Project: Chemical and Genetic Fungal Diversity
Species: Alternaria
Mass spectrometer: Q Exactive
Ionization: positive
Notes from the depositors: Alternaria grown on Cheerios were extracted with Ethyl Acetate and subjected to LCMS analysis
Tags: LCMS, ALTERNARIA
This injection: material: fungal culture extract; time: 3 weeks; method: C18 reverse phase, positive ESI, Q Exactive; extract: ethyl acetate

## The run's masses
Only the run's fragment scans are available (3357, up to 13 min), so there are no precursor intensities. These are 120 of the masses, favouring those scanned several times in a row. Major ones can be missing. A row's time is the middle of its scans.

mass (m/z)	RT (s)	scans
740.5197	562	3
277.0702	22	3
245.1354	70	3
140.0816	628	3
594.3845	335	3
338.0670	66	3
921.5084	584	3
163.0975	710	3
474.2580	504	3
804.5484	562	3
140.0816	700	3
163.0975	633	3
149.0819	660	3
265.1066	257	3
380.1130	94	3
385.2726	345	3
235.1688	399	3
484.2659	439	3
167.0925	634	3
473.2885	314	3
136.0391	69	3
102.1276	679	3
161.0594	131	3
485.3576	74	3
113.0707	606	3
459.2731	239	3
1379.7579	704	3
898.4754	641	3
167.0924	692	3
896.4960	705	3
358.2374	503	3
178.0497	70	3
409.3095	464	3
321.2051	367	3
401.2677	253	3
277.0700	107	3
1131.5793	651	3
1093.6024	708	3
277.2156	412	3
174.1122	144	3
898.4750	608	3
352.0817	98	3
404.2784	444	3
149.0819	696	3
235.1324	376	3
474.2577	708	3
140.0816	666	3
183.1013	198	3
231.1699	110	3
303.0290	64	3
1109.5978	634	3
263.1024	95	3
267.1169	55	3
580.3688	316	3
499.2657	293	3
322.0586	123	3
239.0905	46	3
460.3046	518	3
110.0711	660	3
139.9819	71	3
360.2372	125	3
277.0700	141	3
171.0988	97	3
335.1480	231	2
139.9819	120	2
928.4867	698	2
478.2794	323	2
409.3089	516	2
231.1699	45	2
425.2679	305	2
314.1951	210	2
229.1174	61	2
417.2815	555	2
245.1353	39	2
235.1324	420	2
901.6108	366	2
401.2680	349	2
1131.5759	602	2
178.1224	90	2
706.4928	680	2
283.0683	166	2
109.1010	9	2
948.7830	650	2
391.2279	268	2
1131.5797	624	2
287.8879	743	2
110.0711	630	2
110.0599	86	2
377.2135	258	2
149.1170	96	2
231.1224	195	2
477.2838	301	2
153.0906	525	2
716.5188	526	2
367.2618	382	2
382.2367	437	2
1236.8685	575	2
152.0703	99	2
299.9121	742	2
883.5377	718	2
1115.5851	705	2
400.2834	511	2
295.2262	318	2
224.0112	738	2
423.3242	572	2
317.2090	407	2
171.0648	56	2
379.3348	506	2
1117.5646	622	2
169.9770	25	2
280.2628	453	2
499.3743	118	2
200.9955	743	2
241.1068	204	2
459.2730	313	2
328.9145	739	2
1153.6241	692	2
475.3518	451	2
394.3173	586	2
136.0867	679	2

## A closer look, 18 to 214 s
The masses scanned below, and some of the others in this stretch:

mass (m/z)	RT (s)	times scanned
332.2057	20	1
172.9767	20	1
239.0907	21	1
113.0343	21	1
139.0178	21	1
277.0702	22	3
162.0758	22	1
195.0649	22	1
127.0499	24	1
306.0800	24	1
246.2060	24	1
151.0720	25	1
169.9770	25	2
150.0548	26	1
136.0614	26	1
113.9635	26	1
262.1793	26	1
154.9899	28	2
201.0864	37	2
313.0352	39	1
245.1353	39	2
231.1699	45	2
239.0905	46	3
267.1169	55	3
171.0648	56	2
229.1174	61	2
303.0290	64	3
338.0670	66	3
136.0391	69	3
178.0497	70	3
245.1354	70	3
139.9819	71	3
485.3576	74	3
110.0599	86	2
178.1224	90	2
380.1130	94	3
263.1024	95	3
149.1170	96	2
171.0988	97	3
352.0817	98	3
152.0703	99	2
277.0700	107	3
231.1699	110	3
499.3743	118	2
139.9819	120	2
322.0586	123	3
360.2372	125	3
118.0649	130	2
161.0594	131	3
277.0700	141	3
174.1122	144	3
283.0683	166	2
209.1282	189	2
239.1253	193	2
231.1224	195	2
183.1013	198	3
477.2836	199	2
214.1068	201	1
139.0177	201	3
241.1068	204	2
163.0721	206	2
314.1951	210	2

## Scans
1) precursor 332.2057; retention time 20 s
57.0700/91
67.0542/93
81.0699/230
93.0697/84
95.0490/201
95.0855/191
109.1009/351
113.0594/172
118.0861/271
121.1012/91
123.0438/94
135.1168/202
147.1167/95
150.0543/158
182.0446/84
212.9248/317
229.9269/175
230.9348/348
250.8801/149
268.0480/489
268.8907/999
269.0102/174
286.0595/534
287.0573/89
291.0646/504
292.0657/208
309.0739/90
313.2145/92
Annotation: Tentative composition C16H30NO6+. This scan alone may not settle the call. Some main peaks are unassigned, so the spectrum may be mixed.

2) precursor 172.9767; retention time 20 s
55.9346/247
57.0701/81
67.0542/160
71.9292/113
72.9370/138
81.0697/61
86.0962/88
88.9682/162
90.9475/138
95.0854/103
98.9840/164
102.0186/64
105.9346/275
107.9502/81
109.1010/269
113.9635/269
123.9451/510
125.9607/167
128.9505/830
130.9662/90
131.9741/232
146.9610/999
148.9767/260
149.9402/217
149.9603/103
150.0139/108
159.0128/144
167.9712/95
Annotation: Reads as inorganic or metal-containing ion. Estimated probability 0.80.

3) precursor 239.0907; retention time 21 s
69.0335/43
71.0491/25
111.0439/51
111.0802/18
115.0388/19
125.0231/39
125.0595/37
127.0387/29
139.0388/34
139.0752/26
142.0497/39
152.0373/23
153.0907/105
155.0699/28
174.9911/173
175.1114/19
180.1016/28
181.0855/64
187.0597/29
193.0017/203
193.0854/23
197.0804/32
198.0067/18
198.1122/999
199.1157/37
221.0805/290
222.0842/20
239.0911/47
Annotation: Ion C12H15O5+, likely [M+H]+ of C12H14O5; structure open. Some main peaks are unassigned, so the spectrum may be mixed.

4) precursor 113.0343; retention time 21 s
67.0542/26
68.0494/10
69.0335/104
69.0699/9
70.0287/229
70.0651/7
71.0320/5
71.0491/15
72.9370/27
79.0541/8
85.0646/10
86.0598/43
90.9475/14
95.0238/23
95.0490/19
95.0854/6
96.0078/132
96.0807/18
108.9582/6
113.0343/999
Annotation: Ion C4H5N2O2+, likely [M+H]+ of C4H4N2O2; structure open. This scan alone may not settle the call. Estimated probability 0.93.
Assigned peaks: 70.0287 C3H4NO+ (loss of HNCO); 95.0238 C4H3N2O+ (loss of H2O); 96.0078 C4H2NO2+ (loss of NH3); 113.0343 precursor
Candidates for C4H4N2O2 [M+H]+, with the chance of each: Uracil, O=c1cc[nH]c(=O)[nH]1 (24%); 4-iminooxazin-3-one, N=c1cco[nH]c1=O (5%); other (71%)

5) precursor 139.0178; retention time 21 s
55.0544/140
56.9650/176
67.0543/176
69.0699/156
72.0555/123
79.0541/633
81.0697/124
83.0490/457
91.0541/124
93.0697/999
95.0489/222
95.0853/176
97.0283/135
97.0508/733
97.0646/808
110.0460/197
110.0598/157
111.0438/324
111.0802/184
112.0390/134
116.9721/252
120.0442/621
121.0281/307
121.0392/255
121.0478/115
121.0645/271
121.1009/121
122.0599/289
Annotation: Low-mass fragments fit 55.0544 C4H7+.

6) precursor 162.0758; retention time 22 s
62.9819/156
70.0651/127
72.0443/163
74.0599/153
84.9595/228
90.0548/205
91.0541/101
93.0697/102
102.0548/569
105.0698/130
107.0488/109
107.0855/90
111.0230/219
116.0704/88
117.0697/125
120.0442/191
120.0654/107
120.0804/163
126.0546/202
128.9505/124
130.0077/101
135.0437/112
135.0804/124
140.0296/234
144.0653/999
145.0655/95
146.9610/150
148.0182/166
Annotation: Ion C6H12NO4+, likely [M+H]+ of C6H11NO4; structure open.

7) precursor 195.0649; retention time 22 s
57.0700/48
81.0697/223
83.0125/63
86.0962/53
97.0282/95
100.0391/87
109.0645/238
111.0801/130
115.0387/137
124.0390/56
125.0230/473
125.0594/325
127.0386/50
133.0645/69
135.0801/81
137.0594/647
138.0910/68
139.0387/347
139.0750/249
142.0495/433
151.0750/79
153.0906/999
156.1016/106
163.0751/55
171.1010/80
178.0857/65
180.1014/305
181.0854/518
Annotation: Ion C10H11O4+, likely [M+H]+ of C10H10O4; structure open. Estimated probability 0.80.
Assigned peaks: 81.0697 C6H9+; 83.0125 C4H3O2+; 97.0282 C5H5O2+ (loss of C5H6O2); 109.0645 C7H9O+ (loss of C3H2O3); 111.0801 C7H11O+ (loss of C3O3); 115.0387 C5H7O3+ (loss of C5H4O); 125.0230 C6H5O3+ (loss of C4H6O); 125.0594 C7H9O2+ (loss of C3H2O2); 127.0386 C6H7O3+ (loss of C4H4O); 133.0645 C9H9O+ (loss of CH2O3); 137.0594 C8H9O2+ (loss of C2H2O2); 139.0387 C7H7O3+ (loss of C3H4O); 139.0750 C8H11O2+ (loss of C2O2); 151.0750 C9H11O2+ (loss of CO2)

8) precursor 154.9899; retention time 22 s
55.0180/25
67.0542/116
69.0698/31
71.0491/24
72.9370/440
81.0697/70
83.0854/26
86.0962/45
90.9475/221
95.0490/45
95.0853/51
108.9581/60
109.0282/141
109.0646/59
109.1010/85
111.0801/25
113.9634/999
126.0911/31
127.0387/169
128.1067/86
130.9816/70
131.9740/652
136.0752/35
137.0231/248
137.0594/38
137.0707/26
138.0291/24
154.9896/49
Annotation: Reads as iron adduct ion (FeC4H7N2O+). Estimated probability 0.93.

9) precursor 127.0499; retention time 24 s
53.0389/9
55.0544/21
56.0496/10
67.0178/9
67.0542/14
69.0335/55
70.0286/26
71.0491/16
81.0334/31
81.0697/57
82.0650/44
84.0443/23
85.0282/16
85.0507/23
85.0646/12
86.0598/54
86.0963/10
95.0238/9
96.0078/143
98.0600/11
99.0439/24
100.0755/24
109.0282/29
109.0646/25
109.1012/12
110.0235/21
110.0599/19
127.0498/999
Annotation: Ion C5H7N2O2+, likely [M+H]+ of C5H6N2O2; structure open.

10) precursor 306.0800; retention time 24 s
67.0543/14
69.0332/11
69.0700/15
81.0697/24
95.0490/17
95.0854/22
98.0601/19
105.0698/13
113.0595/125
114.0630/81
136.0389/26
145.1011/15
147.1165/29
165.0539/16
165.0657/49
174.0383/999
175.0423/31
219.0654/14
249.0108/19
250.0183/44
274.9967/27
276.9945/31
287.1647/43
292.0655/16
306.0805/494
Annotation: Likely Guanosine, Nc1nc2c(ncn2C2OC(CO)C(O)C2O)c(=O)[nH]1 or a close isomer (C10H13N5O5, [M+Na]+). Estimated probability 0.74. Class: Purine nucleosides.
Assigned peaks: 113.0595 C6H9O2+; 165.0657 C8H9N2O2+; 174.0383 C5H5N5NaO+; 250.0183 C6H5N5NaO5+ (loss of C4H8); 306.0805 precursor
Candidates for C10H13N5O5 [M+Na]+, with the chance of each: Guanosine, Nc1nc2c(ncn2C2OC(CO)C(O)C2O)c(=O)[nH]1 (38%); other (62%)

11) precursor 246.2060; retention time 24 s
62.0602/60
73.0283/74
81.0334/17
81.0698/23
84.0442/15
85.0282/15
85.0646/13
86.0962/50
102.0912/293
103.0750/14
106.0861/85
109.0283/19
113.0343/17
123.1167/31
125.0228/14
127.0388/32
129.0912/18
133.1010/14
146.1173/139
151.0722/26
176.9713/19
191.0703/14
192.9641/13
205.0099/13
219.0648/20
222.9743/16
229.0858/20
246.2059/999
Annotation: Tentative composition C13H28NO3+. Estimated probability 0.81.
Assigned peaks: 62.0602 C2H8NO+; 73.0283 C3H5O2+; 81.0334 C5H5O+; 81.0698 C6H9+; 84.0442 C4H6NO+; 85.0282 C4H5O2+; 85.0646 C5H9O+; 86.0962 C5H12N+; 102.0912 C5H12NO+; 103.0750 C5H11O2+; 106.0861 C4H12NO2+; 123.1167 C9H15+; 129.0912 C7H13O2+; 133.1010 C10H13+; 146.1173 C7H16NO2+; 246.2059 precursor
Candidates for C13H27NO3 [M+H]+, with the chance of each: CC1(C)CC(O)CC(C)(C)N1CCOCCO (in silico) (7%); CC(C)(O)CON1C(C)(C)CC(O)CC1(C)C (4%); other (89%)

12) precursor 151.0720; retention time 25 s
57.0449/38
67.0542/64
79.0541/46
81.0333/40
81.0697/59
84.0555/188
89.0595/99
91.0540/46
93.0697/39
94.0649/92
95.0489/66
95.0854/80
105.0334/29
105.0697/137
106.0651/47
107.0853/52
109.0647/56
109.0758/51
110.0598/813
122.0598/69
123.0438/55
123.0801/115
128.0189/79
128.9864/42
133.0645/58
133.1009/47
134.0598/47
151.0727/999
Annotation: Low-mass fragments fit 122.0598 C7H8NO+, 110.0598 C6H8NO+, 109.0758 C6H9N2+, 109.0647 C7H9O+, 106.0651 C7H8N+, 95.0854 C7H11+, 95.0489 C6H7O+, 94.0649 C6H8N+, 89.0595 C4H9O2+, 84.0555 C3H6N3+, 81.0697 C6H9+, 79.0541 C6H7+, 67.0542 C5H7+.

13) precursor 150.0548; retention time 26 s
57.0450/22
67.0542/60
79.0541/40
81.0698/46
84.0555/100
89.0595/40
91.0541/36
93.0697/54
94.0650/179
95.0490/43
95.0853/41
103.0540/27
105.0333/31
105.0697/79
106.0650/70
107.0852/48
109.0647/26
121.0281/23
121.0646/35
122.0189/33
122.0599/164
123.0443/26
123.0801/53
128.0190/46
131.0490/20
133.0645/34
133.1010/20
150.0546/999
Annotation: Tentative composition C8H8NO2+.

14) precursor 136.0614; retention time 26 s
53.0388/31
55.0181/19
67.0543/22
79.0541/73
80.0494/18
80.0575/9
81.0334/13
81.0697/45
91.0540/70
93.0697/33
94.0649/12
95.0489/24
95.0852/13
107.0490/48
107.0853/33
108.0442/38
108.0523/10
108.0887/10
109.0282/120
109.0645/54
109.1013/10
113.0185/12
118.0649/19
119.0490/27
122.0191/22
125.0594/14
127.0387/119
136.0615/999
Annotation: Tentative composition C5H6N5+.

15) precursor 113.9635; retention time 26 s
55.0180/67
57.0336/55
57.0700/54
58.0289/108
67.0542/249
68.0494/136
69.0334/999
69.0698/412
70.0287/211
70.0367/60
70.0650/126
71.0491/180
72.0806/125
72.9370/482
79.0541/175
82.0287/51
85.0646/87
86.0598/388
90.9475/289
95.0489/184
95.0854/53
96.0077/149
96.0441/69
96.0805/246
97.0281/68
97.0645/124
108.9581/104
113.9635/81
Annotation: Unknown.

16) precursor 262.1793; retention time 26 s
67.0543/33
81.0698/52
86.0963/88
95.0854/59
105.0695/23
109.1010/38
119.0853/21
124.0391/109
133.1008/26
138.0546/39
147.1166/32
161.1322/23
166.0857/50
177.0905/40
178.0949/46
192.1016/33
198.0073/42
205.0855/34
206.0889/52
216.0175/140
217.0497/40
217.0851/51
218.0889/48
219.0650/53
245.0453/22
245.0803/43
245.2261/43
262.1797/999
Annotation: Ion formula C16H24NO2+; adduct and structure open. This scan alone may not settle the call. Estimated probability 0.97.
Assigned peaks: 67.0543 C5H7+; 81.0698 C6H9+; 86.0963 C5H12N+; 95.0854 C7H11+; 105.0695 C8H9+; 109.1010 C8H13+; 119.0853 C9H11+; 124.0391 C6H6NO2+; 133.1008 C10H13+; 138.0546 C7H8NO2+; 147.1166 C11H15+; 161.1322 C12H17+; 166.0857 C9H12NO2+ (loss of C7H12); 177.0905 C11H13O2+ (loss of C5H11N); 192.1016 C11H14NO2+ (loss of C5H10); 262.1797 precursor

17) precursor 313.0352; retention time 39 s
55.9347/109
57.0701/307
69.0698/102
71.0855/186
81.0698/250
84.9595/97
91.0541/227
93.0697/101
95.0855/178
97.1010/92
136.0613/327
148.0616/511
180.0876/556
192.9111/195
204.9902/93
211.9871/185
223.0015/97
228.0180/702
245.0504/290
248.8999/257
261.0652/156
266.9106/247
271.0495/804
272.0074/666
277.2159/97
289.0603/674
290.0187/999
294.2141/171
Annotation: Low-mass fragments fit 148.0616 C6H6N5+, 136.0613 C5H6N5+, 97.1010 C7H13+, 95.0855 C7H11+, 93.0697 C7H9+, 91.0541 C7H7+, 81.0698 C6H9+, 71.0855 C5H11+, 69.0698 C5H9+, 57.0701 C4H9+.

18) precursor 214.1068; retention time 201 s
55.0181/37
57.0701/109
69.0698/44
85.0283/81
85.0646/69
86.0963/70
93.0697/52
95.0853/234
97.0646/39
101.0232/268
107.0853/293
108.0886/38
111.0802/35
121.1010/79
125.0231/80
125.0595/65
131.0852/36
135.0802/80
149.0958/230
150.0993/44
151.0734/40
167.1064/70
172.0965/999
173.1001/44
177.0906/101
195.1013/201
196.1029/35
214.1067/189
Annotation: Ion C10H16NO4+, likely [M+H]+ of C10H15NO4; structure open. Estimated probability 0.78.
Assigned peaks: 57.0701 C4H9+; 69.0698 C5H9+; 85.0283 C4H5O2+; 85.0646 C5H9O+; 86.0963 C5H12N+; 93.0697 C7H9+; 95.0853 C7H11+; 101.0232 C4H5O3+; 107.0853 C8H11+; 121.1010 C9H13+ (loss of CH3NO4); 125.0231 C6H5O3+ (loss of C4H11NO); 125.0595 C7H9O2+ (loss of C3H7NO2); 135.0802 C9H11O+ (loss of CH5NO3); 172.0965 C8H14NO3+ (loss of C2H2O); 214.1067 precursor

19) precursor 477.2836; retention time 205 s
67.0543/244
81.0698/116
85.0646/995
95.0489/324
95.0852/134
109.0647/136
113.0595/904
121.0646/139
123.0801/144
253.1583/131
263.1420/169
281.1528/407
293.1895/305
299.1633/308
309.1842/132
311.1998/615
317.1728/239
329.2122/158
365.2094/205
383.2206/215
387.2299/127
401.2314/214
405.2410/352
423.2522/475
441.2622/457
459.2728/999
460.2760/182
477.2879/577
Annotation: Losses from the precursor: H2O to 459.2728, 2 H2O to 441.2622, 3 H2O to 423.2522. Low-mass fragments fit 123.0801 C8H11O+, 121.0646 C8H9O+, 113.0595 C6H9O2+, 109.0647 C7H9O+, 95.0852 C7H11+, 95.0489 C6H7O+, 85.0646 C5H9O+, 81.0698 C6H9+, 67.0543 C5H7+. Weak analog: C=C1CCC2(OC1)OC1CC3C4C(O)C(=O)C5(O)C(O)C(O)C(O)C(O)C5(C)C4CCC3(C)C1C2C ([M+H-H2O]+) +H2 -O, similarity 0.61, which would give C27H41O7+.

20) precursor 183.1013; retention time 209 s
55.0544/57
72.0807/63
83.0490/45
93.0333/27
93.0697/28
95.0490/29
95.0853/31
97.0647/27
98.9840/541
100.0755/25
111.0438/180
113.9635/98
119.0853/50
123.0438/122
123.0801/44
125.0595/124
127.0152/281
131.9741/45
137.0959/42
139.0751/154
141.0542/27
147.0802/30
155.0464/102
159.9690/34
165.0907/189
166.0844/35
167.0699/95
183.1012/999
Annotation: Ion formula C10H15O3+; adduct and structure open.

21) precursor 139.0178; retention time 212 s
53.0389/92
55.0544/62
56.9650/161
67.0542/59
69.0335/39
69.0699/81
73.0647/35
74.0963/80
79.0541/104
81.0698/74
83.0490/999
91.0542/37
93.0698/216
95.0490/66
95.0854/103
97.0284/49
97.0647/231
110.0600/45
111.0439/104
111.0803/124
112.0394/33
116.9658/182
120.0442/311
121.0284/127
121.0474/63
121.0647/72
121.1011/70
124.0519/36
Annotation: Low-mass fragments fit 55.0544 C4H7+.

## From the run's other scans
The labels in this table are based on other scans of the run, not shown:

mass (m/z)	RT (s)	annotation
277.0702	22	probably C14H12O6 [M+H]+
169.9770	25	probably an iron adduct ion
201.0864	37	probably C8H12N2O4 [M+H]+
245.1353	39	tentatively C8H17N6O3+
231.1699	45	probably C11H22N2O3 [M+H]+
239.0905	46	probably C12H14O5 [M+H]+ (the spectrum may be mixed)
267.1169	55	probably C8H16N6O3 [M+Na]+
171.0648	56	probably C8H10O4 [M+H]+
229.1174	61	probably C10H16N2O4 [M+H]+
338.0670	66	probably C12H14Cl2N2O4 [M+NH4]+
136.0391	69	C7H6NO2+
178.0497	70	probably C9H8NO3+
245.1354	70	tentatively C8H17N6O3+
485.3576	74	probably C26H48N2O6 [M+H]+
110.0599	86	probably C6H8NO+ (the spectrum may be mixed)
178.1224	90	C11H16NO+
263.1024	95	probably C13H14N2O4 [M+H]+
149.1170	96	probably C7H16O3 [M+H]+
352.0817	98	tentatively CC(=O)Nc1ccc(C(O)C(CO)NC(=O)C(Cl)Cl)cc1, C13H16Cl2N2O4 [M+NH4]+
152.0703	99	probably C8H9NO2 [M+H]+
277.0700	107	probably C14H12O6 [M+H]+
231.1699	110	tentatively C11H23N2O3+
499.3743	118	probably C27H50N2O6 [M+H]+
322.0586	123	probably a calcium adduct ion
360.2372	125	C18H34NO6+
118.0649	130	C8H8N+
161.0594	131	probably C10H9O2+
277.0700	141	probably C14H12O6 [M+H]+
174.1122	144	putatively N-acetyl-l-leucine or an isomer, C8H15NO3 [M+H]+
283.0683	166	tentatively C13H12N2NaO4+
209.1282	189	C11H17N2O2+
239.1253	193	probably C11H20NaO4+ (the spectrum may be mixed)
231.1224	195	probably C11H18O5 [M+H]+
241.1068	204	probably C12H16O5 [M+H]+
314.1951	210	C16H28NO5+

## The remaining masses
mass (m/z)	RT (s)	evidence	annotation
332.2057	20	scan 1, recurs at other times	tentatively C16H30NO6+ (the spectrum may be mixed) (perhaps background, or a peak's tail)
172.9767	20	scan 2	probably an inorganic or metal-containing ion
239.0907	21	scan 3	probably C12H14O5 [M+H]+ (the spectrum may be mixed)
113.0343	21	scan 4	probably C4H4N2O2 [M+H]+
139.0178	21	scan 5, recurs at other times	unknown (perhaps background, or a peak's tail)
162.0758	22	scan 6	probably C6H11NO4 [M+H]+
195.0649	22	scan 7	probably C10H10O4 [M+H]+
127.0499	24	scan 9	probably C5H6N2O2 [M+H]+
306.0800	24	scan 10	likely Guanosine or an isomer, C10H13N5O5 [M+Na]+
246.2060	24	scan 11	tentatively C13H28NO3+
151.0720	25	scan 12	unknown
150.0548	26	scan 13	tentatively C8H8NO2+
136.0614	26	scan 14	tentatively C5H6N5+
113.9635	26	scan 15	unknown
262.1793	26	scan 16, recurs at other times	probably C16H24NO2+ (perhaps background, or a peak's tail)
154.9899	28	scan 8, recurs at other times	probably an iron adduct ion (perhaps background, or a peak's tail)
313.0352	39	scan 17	unknown
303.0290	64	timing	probably [M+H-H2O]+ of the molecule that gives 338.0670 (C12H14Cl2N2O4)
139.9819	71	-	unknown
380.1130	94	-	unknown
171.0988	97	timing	probably [M+Na]+ of the molecule that gives 149.1170 (C7H16O3)
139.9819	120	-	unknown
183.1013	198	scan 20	probably C10H15O3+
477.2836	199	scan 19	unknown
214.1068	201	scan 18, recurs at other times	probably C10H15NO4 [M+H]+ (perhaps background, or a peak's tail)
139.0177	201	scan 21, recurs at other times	unknown (perhaps background, or a peak's tail)
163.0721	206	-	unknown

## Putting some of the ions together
- At 66 s, 2 masses probably come from one molecule, C12H14Cl2N2O4: 338.0670 [M+NH4]+ and 303.0290 [M+H-H2O]+.
- At 96 s, 2 masses probably come from one molecule, C7H16O3: 149.1170 [M+H]+ and 171.0988 [M+Na]+.